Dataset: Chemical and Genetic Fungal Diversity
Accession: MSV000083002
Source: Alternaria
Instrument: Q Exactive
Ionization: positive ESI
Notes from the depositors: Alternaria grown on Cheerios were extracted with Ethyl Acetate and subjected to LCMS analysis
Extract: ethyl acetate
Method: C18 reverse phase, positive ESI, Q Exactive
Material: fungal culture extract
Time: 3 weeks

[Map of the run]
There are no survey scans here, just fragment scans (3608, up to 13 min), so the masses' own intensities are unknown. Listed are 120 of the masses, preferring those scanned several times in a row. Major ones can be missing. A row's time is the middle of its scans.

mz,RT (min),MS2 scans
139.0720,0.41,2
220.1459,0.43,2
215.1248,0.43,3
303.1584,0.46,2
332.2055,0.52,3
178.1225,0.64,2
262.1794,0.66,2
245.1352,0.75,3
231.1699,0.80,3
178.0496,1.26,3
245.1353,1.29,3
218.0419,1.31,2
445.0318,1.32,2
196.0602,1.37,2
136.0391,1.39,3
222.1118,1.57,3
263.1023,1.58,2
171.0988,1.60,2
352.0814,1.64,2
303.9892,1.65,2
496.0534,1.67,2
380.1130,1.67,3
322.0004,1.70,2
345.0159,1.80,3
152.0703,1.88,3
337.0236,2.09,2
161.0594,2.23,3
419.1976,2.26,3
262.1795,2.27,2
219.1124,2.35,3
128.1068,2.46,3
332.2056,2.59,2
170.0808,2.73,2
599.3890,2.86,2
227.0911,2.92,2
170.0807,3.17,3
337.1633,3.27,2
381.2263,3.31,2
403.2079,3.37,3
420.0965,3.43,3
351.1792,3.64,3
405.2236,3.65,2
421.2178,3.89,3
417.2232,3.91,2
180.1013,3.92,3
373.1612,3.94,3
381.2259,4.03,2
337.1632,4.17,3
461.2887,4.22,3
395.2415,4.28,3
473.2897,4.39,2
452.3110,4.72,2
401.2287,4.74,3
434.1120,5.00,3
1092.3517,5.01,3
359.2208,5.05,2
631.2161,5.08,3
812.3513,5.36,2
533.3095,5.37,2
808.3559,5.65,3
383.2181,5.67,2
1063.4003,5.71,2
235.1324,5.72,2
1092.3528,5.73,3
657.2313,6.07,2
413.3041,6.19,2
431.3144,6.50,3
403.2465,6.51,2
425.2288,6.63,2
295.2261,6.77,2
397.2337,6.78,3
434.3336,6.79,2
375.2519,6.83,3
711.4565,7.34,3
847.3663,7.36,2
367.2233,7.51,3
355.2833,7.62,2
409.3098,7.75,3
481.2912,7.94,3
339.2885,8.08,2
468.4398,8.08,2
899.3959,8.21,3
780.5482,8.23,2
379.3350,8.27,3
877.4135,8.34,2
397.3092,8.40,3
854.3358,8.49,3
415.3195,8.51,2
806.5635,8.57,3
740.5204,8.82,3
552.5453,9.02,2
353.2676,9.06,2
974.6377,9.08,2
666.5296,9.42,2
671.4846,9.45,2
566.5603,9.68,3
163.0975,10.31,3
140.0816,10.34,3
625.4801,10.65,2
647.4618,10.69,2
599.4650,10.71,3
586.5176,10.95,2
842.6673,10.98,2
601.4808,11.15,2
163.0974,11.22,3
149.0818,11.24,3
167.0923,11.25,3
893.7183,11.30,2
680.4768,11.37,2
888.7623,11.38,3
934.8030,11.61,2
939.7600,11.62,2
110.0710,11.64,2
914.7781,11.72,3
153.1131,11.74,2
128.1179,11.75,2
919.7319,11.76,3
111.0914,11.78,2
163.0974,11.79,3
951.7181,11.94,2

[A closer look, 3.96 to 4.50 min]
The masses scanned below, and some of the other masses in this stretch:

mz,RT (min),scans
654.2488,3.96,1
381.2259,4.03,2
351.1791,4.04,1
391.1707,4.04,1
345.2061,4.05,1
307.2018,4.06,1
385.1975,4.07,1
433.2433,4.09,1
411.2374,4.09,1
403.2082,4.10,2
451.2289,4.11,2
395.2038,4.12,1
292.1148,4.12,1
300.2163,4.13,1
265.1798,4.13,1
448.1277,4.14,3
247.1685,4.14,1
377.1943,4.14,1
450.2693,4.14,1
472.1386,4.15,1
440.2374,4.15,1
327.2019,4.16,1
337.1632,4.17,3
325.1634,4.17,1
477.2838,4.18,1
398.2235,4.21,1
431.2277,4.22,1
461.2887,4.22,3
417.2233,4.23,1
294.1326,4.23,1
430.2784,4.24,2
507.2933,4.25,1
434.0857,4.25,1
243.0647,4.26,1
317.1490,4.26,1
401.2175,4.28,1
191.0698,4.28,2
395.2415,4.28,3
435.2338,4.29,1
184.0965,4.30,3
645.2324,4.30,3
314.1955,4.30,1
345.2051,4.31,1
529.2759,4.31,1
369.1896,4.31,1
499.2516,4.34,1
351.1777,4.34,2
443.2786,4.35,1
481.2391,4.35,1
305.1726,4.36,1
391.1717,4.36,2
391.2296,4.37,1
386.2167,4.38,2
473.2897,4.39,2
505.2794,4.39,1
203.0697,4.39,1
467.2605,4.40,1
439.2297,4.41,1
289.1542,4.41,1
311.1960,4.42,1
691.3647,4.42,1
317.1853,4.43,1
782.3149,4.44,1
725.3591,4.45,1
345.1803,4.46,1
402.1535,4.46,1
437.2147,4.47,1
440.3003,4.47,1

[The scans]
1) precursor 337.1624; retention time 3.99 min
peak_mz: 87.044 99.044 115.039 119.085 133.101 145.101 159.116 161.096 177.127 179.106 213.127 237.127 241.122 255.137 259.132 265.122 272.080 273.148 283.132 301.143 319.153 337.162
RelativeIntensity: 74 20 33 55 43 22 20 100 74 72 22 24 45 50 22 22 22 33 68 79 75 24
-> Ion C18H25O6+, likely [M+H]+ of C18H24O6; structure open.
Peaks: 337.162 = C18H25O6+ (precursor) | 319.153 = C18H23O5+ loss of H2O | 301.143 = C18H21O4+ loss of 2 H2O | 283.132 = C18H19O3+ loss of 3 H2O | 273.148 = C17H21O3+ loss of CH2O2 + H2O | 265.122 = C18H17O2+ | 259.132 = C16H19O3+ loss of C2H6O3 | 255.137 = C17H19O2+ | 241.122 = C16H17O2+ | 237.127 = C17H17O+ | 213.127 = C15H17O+ | 179.106 = C11H15O2+ | 177.127 = C12H17O+ | 161.096 = C11H13O+ | 159.116 = C12H15+ | 145.101 = C11H13+ | 133.101 = C10H13+ | 119.085 = C9H11+ | 115.039 = C5H7O3+ | 99.044 = C5H7O2+ | 87.044 = C4H7O2+
Candidates for C18H24O6 [M+H]+, with the chance of each: Dihydrotetrodecamycin, CC1OC(=O)C2=C1OC1C(O)C3(O)CCCCC3C(C)(C2=O)C1C: 0.05 | CC(CCC(=O)O)C1=CCC2(C)OC3=C(CC12)C(=O)C(O)CC3O (in silico): 0.03 | other: 0.92

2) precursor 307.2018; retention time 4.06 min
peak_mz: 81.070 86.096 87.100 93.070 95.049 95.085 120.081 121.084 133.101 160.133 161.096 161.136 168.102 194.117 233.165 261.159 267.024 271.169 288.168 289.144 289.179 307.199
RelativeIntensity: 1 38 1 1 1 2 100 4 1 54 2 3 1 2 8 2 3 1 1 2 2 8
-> Ion C17H27N2O3+, likely [M+H]+ of C17H26N2O3; structure open.
Peaks: 307.199 = C17H27N2O3+ (precursor) | 233.165 = C14H21N2O+ loss of C3H6O2 | 160.133 = C8H18NO2+ | 120.081 = C8H10N+ | 86.096 = C5H12N+
Candidates for C17H26N2O3 [M+H]+, with the chance of each: CCOC(=O)C(CC(C)C)NC(=O)C(N)Cc1ccccc1 (in silico): 0.20 | other: 0.80

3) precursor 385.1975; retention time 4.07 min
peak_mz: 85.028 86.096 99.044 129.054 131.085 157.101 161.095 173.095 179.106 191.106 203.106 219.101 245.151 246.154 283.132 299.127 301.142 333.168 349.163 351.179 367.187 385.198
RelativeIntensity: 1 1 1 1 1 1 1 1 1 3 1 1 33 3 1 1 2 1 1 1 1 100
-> Ion C21H30NaO5+, likely [M+Na]+ of C21H30O5; structure open.
Peaks: 385.198 = C21H30NaO5+ (precursor) | 301.142 = C18H21O4+ | 283.132 = C18H19O3+ | 245.151 = C14H22NaO2+ | 191.106 = C12H15O2+ | 179.106 = C11H15O2+

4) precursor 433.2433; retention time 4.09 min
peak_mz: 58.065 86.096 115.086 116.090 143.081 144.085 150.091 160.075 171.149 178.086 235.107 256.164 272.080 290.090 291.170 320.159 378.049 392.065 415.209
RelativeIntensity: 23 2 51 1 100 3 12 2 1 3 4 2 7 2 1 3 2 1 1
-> [M+H]+ of C22H32N4O5; a weak lead is CC(C)CC1NC(=O)C(C)N(C)C(=O)CNC(=O)C(C(O)c2ccccc2)N(C)C1=O or something close to it.
Peaks: 235.107 = C12H15N2O3+ | 150.091 = C9H12NO+ | 143.081 = C6H11N2O2+ | 115.086 = C5H11N2O+ | 58.065 = C3H8N+
Candidates for C22H32N4O5 [M+H]+, with the chance of each: CC(C)CC1NC(=O)C(C)N(C)C(=O)CNC(=O)C(C(O)c2ccccc2)N(C)C1=O: 0.41 | CC(C)CC1NC(=O)CNC(=O)C(C)N(C)C(=O)C(C(O)c2ccccc2)N(C)C1=O: 0.05 | other: 0.54

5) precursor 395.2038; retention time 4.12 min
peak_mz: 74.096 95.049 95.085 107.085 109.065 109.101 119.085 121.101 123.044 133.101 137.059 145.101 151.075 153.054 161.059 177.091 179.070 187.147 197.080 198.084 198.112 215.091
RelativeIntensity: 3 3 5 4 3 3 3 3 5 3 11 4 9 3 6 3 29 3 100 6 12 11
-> Tentative composition C21H31O7+. This scan alone may not settle the call.
Peaks: 215.091 = C10H15O5+ | 197.080 = C10H13O4+ | 179.070 = C10H11O3+ | 161.059 = C10H9O2+ | 151.075 = C9H11O2+ | 137.059 = C8H9O2+ | 123.044 = C7H7O2+ | 107.085 = C8H11+ | 95.085 = C7H11+
Candidates for C21H30O7 [M+H]+, with the chance of each: Emerone C, Cc1oc(=O)c2c(c1C)OC1(C)C(C2)C(C)C(C)(O)OC1C(O)C(=O)C(C)C: 0.21 | other: 0.79

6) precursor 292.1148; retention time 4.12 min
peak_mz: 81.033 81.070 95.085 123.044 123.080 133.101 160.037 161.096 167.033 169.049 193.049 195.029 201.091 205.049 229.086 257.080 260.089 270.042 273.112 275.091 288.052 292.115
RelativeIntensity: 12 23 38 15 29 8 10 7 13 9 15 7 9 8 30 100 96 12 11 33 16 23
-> Ion C13H19NNaO5+, likely [M+Na]+ of C13H19NO5; structure open.
Peaks: 292.115 = C13H19NNaO5+ (precursor) | 260.089 = C12H15NNaO4+ loss of CH4O | 205.049 = C11H9O4+ | 201.091 = C13H13O2+ | 195.029 = C9H7O5+ | 193.049 = C10H9O4+ | 169.049 = C8H9O4+ | 167.033 = C8H7O4+ | 161.096 = C11H13O+ | 160.037 = C7H7NNaO2+ | 133.101 = C10H13+ | 123.080 = C8H11O+ | 123.044 = C7H7O2+ | 95.085 = C7H11+ | 81.070 = C6H9+ | 81.033 = C5H5O+

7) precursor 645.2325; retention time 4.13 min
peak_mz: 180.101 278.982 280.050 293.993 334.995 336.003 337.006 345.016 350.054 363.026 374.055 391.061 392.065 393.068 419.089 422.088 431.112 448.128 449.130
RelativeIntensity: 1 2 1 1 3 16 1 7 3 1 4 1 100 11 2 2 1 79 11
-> Tentative composition C33H39O13+. The selected precursor is its M+2 isotope peak.

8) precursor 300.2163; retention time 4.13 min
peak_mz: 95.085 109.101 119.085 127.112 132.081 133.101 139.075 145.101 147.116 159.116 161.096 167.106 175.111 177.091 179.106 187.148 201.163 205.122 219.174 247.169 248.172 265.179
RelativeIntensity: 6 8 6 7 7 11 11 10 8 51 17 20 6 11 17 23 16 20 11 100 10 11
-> Ion C16H30NO4+, likely [M+NH4]+ of C16H26O4; structure open.
Peaks: 265.179 = C16H25O3+ loss of H2O + NH3 | 247.169 = C16H23O2+ loss of 2 H2O + NH3 | 219.174 = C15H23O+ | 205.122 = C13H17O2+ | 201.163 = C15H21+ | 187.148 = C14H19+ | 167.106 = C10H15O2+ | 161.096 = C11H13O+ | 159.116 = C12H15+ | 147.116 = C11H15+ | 145.101 = C11H13+ | 139.075 = C8H11O2+ | 133.101 = C10H13+ | 127.112 = C8H15O+ | 119.085 = C9H11+ | 109.101 = C8H13+ | 95.085 = C7H11+
Candidates for C16H26O4 [M+NH4]+, with the chance of each: CC12CCC3C(C)(C)C(O)CC(O)C3(C)C1CC(=O)O2: 0.11 | CC12CC(O)C3C(C)(C)C(O)CCC3(C)C1CC(=O)O2: 0.06 | other: 0.83

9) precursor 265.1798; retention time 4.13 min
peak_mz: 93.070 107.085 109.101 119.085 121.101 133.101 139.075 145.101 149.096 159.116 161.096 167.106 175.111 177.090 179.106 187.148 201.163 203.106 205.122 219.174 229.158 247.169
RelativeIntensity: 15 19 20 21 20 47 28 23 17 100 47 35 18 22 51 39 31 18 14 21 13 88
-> Elutes with scan 8, and the two masses fit one molecule, C16H26O4, as [M+NH4]+ there and [M+H-H2O]+ here. So this ion is probably C16H25O3+.
Peaks: 247.169 = C16H23O2+ loss of H2O | 229.158 = C16H21O+ loss of 2 H2O | 219.174 = C15H23O+ loss of CH2O2 | 205.122 = C13H17O2+ loss of C3H8O | 203.106 = C13H15O2+ | 201.163 = C15H21+ loss of CH2O2 + H2O | 187.148 = C14H19+ loss of C2H6O3 | 179.106 = C11H15O2+ loss of C5H10O | 177.090 = C11H13O2+ loss of C5H12O | 175.111 = C12H15O+ loss of C4H10O2 | 167.106 = C10H15O2+ loss of C6H10O | 161.096 = C11H13O+ | 159.116 = C12H15+ | 149.096 = C10H13O+ | 145.101 = C11H13+ | 139.075 = C8H11O2+ | 133.101 = C10H13+ | 119.085 = C9H11+ | 109.101 = C8H13+ | 107.085 = C8H11+ | 93.070 = C7H9+

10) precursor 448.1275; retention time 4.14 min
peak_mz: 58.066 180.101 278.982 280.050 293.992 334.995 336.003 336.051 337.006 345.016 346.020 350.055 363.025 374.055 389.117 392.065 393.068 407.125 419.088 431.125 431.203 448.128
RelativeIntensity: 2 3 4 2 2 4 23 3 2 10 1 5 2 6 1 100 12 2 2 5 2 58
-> Reads as metal adduct ion.

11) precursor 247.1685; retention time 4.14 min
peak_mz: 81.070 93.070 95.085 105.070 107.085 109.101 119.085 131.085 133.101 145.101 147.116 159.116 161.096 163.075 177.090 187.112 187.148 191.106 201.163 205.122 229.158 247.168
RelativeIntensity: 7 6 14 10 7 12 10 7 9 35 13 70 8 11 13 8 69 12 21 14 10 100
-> Elutes with scan 8, and the two masses fit one molecule, C16H26O4, as [M+NH4]+ there and [M+H-2H2O]+ here. The ion is then C16H23O2+.
Peaks: 247.168 = C16H23O2+ (precursor) | 229.158 = C16H21O+ loss of H2O | 205.122 = C13H17O2+ loss of C3H6 | 201.163 = C15H21+ loss of CH2O2 | 191.106 = C12H15O2+ loss of C4H8 | 187.148 = C14H19+ loss of C2H4O2 | 187.112 = C13H15O+ loss of C3H8O | 177.090 = C11H13O2+ loss of C5H10 | 163.075 = C10H11O2+ loss of C6H12 | 161.096 = C11H13O+ loss of C5H10O | 159.116 = C12H15+ loss of C4H8O2 | 147.116 = C11H15+ | 145.101 = C11H13+ | 133.101 = C10H13+ | 131.085 = C10H11+ | 119.085 = C9H11+ | 109.101 = C8H13+ | 107.085 = C8H11+ | 105.070 = C8H9+ | 95.085 = C7H11+ | 93.070 = C7H9+ | 81.070 = C6H9+

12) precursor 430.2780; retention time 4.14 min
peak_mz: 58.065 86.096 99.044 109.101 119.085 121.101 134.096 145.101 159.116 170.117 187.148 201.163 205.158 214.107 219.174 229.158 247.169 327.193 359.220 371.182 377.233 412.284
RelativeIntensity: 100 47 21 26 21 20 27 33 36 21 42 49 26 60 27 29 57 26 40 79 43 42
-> Tentative composition C22H40NO7+. This scan alone may not settle the call.
Peaks: 359.220 = C22H31O4+ | 229.158 = C16H21O+ | 219.174 = C15H23O+ | 214.107 = C10H16NO4+ | 205.158 = C14H21O+ | 201.163 = C15H21+ | 187.148 = C14H19+ | 170.117 = C9H16NO2+ | 159.116 = C12H15+ | 145.101 = C11H13+ | 119.085 = C9H11+ | 109.101 = C8H13+ | 99.044 = C5H7O2+

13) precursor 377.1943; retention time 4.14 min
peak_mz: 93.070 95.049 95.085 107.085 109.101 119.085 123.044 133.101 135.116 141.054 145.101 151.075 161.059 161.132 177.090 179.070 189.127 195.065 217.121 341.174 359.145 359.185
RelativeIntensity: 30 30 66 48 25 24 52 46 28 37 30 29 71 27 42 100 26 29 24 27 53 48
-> Tentative composition C21H29O6+.
Peaks: 359.185 = C21H27O5+ loss of H2O | 341.174 = C21H25O4+ loss of 2 H2O | 217.121 = C14H17O2+ | 195.065 = C10H11O4+ | 189.127 = C13H17O+ | 179.070 = C10H11O3+ | 177.090 = C11H13O2+ | 161.132 = C12H17+ | 161.059 = C10H9O2+ | 151.075 = C9H11O2+ | 145.101 = C11H13+ | 141.054 = C7H9O3+ | 135.116 = C10H15+ | 133.101 = C10H13+ | 123.044 = C7H7O2+ | 119.085 = C9H11+ | 109.101 = C8H13+ | 107.085 = C8H11+ | 95.085 = C7H11+ | 95.049 = C6H7O+ | 93.070 = C7H9+

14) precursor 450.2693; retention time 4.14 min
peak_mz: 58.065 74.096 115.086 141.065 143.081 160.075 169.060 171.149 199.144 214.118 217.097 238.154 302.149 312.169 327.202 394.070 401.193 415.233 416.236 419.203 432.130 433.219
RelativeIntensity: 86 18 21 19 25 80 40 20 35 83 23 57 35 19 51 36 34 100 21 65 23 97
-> Appears at about the same time as scan 4, and together they fit one molecule, C22H32N4O5, as [M+H]+ there and [M+NH4]+ here. [M+NH4]+ of C22H32N4O5; a weak lead is CC(C)CC1NC(=O)C(C)N(C)C(=O)CNC(=O)C(C(O)c2ccccc2)N(C)C1=O or something close to it.
Peaks: 415.233 = C22H31N4O4+ loss of H2O + NH3 | 327.202 = C15H27N4O4+ | 302.149 = C16H20N3O3+ | 238.154 = C12H20N3O2+ | 217.097 = C12H13N2O2+ | 214.118 = C9H16N3O3+ | 199.144 = C10H19N2O2+ | 171.149 = C9H19N2O+ | 169.060 = C7H9N2O3+ | 160.075 = C10H10NO+ | 143.081 = C6H11N2O2+ | 141.065 = C6H9N2O2+ | 115.086 = C5H11N2O+ | 74.096 = C4H12N+ | 58.065 = C3H8N+
Candidates for C22H32N4O5 [M+NH4]+, with the chance of each: CC(C)CC1NC(=O)C(C)N(C)C(=O)CNC(=O)C(C(O)c2ccccc2)N(C)C1=O: 0.35 | other: 0.65

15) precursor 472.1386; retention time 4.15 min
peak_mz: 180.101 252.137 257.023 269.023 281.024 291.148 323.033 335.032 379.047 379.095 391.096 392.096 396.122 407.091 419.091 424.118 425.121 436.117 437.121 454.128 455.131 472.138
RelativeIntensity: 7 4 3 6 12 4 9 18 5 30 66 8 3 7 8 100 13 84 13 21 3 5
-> Mass differences fit H2O to 454.128, 2 H2O to 436.117. Formula: undetermined. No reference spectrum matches.

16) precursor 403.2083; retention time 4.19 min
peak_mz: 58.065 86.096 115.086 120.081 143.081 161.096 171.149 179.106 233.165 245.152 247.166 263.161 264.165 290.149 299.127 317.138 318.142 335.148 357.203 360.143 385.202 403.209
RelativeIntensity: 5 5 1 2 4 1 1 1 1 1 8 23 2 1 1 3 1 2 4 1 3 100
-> Mass differences fit CH2O2 to 357.203. Small ions: 143.081 C6H11N2O2+, 120.081 C8H10N+, 115.086 C5H11N2O+, 86.096 C5H12N+, 58.065 C3H8N+. Commonly read as 86.096 (leucine or isoleucine immonium), though other structures fit. Formula: undetermined. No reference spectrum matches.

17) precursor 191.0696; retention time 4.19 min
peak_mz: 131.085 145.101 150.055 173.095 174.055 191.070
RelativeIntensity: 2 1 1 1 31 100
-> Composition C11H11O3+; not identified further. This scan alone may not settle the call.

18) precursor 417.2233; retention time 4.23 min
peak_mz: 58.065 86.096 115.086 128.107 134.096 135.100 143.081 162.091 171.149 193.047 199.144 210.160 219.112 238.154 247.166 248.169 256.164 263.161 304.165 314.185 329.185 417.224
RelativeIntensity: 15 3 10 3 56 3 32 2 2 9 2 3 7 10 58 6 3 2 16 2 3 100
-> Tentative composition C22H34NaO6+.

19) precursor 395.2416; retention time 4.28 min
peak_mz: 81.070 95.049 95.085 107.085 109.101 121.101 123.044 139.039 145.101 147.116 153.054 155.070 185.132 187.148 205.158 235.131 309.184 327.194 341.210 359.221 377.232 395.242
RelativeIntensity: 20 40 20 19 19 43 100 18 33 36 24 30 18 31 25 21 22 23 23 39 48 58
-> Composition C22H35O6+; not identified further.
Peaks: 395.242 = C22H35O6+ (precursor) | 377.232 = C22H33O5+ loss of H2O | 359.221 = C22H31O4+ loss of 2 H2O | 341.210 = C22H29O3+ loss of 3 H2O | 327.194 = C21H27O3+ | 309.184 = C21H25O2+ | 235.131 = C14H19O3+ | 205.158 = C14H21O+ | 187.148 = C14H19+ | 185.132 = C14H17+ | 155.070 = C8H11O3+ | 153.054 = C8H9O3+ | 147.116 = C11H15+ | 145.101 = C11H13+ | 139.039 = C7H7O3+ | 123.044 = C7H7O2+ | 109.101 = C8H13+ | 107.085 = C8H11+ | 95.085 = C7H11+ | 95.049 = C6H7O+ | 81.070 = C6H9+

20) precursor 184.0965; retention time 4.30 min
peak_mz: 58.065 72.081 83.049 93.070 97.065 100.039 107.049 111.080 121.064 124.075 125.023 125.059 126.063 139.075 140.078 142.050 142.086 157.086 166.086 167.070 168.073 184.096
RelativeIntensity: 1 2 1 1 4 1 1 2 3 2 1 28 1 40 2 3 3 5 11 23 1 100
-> Ion C9H14NO3+, likely [M+H]+ of C9H13NO3; structure open.
Peaks: 184.096 = C9H14NO3+ (precursor) | 167.070 = C9H11O3+ loss of NH3 | 166.086 = C9H12NO2+ loss of H2O | 157.086 = C8H13O3+ loss of HCN | 142.086 = C7H12NO2+ loss of C2H2O | 142.050 = C6H8NO3+ loss of C3H6 | 139.075 = C8H11O2+ loss of CH3NO | 125.059 = C7H9O2+ loss of C2H5NO | 124.075 = C7H10NO+ loss of C2H4O2 | 121.064 = C8H9O+ loss of CH5NO2 | 111.080 = C7H11O+ loss of C2H3NO2 | 97.065 = C6H9O+ loss of C3H5NO2 | 72.081 = C4H10N+
Candidates for C9H13NO3 [M+H]+, with the chance of each: 3-Aipta, CC(=O)C1=C(O)C(C(C)C)NC1=O: 0.15 | other: 0.85

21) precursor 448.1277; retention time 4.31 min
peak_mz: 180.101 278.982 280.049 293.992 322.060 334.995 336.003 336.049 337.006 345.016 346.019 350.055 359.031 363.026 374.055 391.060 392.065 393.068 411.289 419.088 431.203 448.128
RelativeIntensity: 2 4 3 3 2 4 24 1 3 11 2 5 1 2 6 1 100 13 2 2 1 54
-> Reads as metal adduct ion.

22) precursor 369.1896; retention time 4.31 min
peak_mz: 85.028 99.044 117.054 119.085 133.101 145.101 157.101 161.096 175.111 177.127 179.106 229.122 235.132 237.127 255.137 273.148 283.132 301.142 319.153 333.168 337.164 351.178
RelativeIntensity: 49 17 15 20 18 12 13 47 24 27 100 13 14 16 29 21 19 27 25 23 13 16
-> Tentative composition C19H29O7+. Another ion of the same compound would help confirm this.
Peaks: 351.178 = C19H27O6+ loss of H2O | 337.164 = C18H25O6+ loss of CH4O | 333.168 = C19H25O5+ loss of 2 H2O | 319.153 = C18H23O5+ | 301.142 = C18H21O4+ | 283.132 = C18H19O3+ | 273.148 = C17H21O3+ | 255.137 = C17H19O2+ | 237.127 = C17H17O+ | 235.132 = C14H19O3+ | 179.106 = C11H15O2+ | 177.127 = C12H17O+ | 175.111 = C12H15O+ | 161.096 = C11H13O+ | 157.101 = C12H13+ | 145.101 = C11H13+ | 133.101 = C10H13+ | 119.085 = C9H11+ | 117.054 = C5H9O3+ | 99.044 = C5H7O2+ | 85.028 = C4H5O2+

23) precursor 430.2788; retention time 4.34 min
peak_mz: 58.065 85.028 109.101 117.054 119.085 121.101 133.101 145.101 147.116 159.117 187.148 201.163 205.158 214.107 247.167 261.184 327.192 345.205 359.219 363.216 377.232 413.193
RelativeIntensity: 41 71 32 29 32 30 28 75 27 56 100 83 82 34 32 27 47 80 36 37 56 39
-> Tentative composition C22H40NO7+.
Peaks: 377.232 = C22H33O5+ loss of 2 H2O + NH3 | 363.216 = C21H31O5+ | 345.205 = C21H29O4+ | 214.107 = C10H16NO4+ | 205.158 = C14H21O+ | 201.163 = C15H21+ | 187.148 = C14H19+ | 159.117 = C12H15+ | 147.116 = C11H15+ | 145.101 = C11H13+ | 133.101 = C10H13+ | 119.085 = C9H11+ | 117.054 = C5H9O3+ | 109.101 = C8H13+ | 85.028 = C4H5O2+

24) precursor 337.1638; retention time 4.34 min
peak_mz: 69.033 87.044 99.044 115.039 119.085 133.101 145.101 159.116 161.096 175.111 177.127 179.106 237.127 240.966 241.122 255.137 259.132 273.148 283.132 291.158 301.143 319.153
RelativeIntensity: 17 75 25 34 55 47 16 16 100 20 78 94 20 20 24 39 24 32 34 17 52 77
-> Composition C18H25O6+; not identified further.
Peaks: 319.153 = C18H23O5+ loss of H2O | 301.143 = C18H21O4+ loss of 2 H2O | 291.158 = C17H23O4+ loss of CH2O2 | 283.132 = C18H19O3+ loss of 3 H2O | 273.148 = C17H21O3+ loss of CH2O2 + H2O | 259.132 = C16H19O3+ loss of C2H6O3 | 255.137 = C17H19O2+ | 241.122 = C16H17O2+ | 237.127 = C17H17O+ | 179.106 = C11H15O2+ | 177.127 = C12H17O+ | 175.111 = C12H15O+ | 161.096 = C11H13O+ | 159.116 = C12H15+ | 145.101 = C11H13+ | 133.101 = C10H13+ | 119.085 = C9H11+ | 115.039 = C5H7O3+ | 99.044 = C5H7O2+ | 87.044 = C4H7O2+ | 69.033 = C4H5O+

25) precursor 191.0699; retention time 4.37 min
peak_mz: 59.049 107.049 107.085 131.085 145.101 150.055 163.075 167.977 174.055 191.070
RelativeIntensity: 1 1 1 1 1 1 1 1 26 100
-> Composition C11H11O3+; not identified further. This scan alone may not settle the call.

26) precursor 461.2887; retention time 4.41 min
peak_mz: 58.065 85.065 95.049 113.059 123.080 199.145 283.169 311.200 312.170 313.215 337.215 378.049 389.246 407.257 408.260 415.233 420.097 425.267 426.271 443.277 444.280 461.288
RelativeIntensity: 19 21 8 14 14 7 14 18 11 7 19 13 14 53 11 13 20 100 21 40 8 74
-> Ion C27H41O6+, likely [M+H]+ of C27H40O6; structure open.
Peaks: 461.288 = C27H41O6+ (precursor) | 443.277 = C27H39O5+ loss of H2O | 425.267 = C27H37O4+ loss of 2 H2O | 407.257 = C27H35O3+ loss of 3 H2O | 389.246 = C27H33O2+ | 313.215 = C21H29O2+ | 311.200 = C21H27O2+ | 283.169 = C19H23O2+ | 123.080 = C8H11O+ | 113.059 = C6H9O2+ | 95.049 = C6H7O+ | 85.065 = C5H9O+

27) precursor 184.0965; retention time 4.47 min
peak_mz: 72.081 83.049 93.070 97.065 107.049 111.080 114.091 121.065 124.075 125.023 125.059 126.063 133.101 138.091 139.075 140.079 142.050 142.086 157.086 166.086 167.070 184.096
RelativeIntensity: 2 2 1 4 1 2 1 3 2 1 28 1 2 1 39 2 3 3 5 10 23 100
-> Ion C9H14NO3+, likely [M+H]+ of C9H13NO3; structure open.
Peaks: 184.096 = C9H14NO3+ (precursor) | 167.070 = C9H11O3+ loss of NH3 | 166.086 = C9H12NO2+ loss of H2O | 157.086 = C8H13O3+ loss of HCN | 142.086 = C7H12NO2+ loss of C2H2O | 142.050 = C6H8NO3+ loss of C3H6 | 139.075 = C8H11O2+ loss of CH3NO | 125.059 = C7H9O2+ loss of C2H5NO | 124.075 = C7H10NO+ loss of C2H4O2 | 121.065 = C8H9O+ loss of CH5NO2 | 111.080 = C7H11O+ loss of C2H3NO2 | 97.065 = C6H9O+ loss of C3H5NO2 | 72.081 = C4H10N+
Candidates for C9H13NO3 [M+H]+, with the chance of each: 3-Aipta, CC(=O)C1=C(O)C(C(C)C)NC1=O: 0.15 | other: 0.85

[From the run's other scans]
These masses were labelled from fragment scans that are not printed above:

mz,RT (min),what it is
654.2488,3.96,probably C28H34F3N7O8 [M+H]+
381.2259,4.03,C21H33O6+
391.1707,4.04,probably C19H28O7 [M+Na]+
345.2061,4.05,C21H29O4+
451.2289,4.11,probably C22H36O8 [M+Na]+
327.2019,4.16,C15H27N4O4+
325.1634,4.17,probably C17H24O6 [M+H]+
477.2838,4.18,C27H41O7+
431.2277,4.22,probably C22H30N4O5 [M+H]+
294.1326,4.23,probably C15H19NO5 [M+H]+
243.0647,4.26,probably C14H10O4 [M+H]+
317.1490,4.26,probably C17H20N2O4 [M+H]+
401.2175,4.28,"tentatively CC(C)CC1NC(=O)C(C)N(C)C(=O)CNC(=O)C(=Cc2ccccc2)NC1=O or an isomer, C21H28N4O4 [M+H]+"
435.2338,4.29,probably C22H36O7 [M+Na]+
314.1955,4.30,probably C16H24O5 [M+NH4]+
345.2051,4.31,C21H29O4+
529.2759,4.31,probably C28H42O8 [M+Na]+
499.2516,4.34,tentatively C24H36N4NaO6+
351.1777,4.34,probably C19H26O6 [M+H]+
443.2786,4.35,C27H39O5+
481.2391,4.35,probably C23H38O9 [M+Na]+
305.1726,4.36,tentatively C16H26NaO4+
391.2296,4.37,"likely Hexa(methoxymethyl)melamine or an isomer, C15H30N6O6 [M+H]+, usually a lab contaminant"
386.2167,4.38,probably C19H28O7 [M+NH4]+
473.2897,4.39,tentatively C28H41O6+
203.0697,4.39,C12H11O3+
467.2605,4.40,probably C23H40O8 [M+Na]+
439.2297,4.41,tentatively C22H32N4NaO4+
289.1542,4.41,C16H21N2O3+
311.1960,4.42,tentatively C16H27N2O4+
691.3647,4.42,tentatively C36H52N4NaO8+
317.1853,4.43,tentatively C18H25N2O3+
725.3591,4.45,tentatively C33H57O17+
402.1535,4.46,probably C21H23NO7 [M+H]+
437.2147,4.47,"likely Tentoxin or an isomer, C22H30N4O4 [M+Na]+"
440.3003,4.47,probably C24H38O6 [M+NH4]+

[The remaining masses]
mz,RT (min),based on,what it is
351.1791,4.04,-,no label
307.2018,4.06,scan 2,probably C17H26N2O3 [M+H]+
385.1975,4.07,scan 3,probably C21H30O5 [M+Na]+
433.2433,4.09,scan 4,"tentatively CC(C)CC1NC(=O)C(C)N(C)C(=O)CNC(=O)C(C(O)c2ccccc2)N(C)C1=O or an isomer, C22H32N4O5 [M+H]+"
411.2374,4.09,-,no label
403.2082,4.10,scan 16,no label
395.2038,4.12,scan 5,tentatively C21H31O7+
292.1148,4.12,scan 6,probably C13H19NO5 [M+Na]+
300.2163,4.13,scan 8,probably C16H26O4 [M+NH4]+
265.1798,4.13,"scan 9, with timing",probably [M+H-H2O]+ of the molecule that gives 300.2163 (C16H26O4)
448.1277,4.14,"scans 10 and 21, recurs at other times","probably a metal adduct ion (perhaps background, or a peak's tail)"
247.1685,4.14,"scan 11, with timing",probably [M+H-2H2O]+ of the molecule that gives 300.2163 (C16H26O4)
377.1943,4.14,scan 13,tentatively C21H29O6+
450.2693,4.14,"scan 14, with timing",probably [M+NH4]+ of the molecule that gives 433.2433 (C22H32N4O5)
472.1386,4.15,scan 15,no label
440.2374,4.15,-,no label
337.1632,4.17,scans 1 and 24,probably C18H24O6 [M+H]+
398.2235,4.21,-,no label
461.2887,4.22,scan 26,probably C27H40O6 [M+H]+
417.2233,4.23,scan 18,tentatively C22H34NaO6+
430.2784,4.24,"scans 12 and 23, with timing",probably [M+NH4]+ of the molecule that gives 435.2338 (C22H36O7)
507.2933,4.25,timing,probably [M+H]+ of the molecule that gives 529.2759 (C28H42O8)
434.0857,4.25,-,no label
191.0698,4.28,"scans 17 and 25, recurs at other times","probably C11H11O3+ (perhaps background, or a peak's tail)"
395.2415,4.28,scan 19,C22H35O6+
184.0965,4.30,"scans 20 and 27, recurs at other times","probably C9H13NO3 [M+H]+ (perhaps background, or a peak's tail)"
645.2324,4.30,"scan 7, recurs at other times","perhaps an isotope peak of C33H39O13+ (perhaps background, or a peak's tail)"
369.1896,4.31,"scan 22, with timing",probably [M+H]+ of the molecule that gives 386.2167 (C19H28O7)
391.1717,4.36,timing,probably [M+Na]+ of the molecule that gives 386.2167 (C19H28O7)
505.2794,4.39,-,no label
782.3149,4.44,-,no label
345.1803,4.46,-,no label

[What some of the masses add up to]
- At 4.09 min, 2 masses probably come from one molecule, tentatively CC(C)CC1NC(=O)C(C)N(C)C(=O)CNC(=O)C(C(O)c2ccccc2)N(C)C1=O or an isomer (C22H32N4O5): 433.2433 [M+H]+ and 450.2693 [M+NH4]+.
- At 4.13 min, 3 masses probably come from one molecule, C16H26O4: 300.2163 [M+NH4]+, 265.1798 [M+H-H2O]+ and 247.1685 [M+H-2H2O]+.
- At 4.29 min, 2 masses probably come from one molecule, C22H36O7: 435.2338 [M+Na]+ and 430.2784 [M+NH4]+.
- At 4.31 min, 2 masses probably come from one molecule, C28H42O8: 529.2759 [M+Na]+ and 507.2933 [M+H]+.
- At 4.38 min, 3 masses probably come from one molecule, C19H28O7: 386.2167 [M+NH4]+, 369.1896 [M+H]+ and 391.1717 [M+Na]+.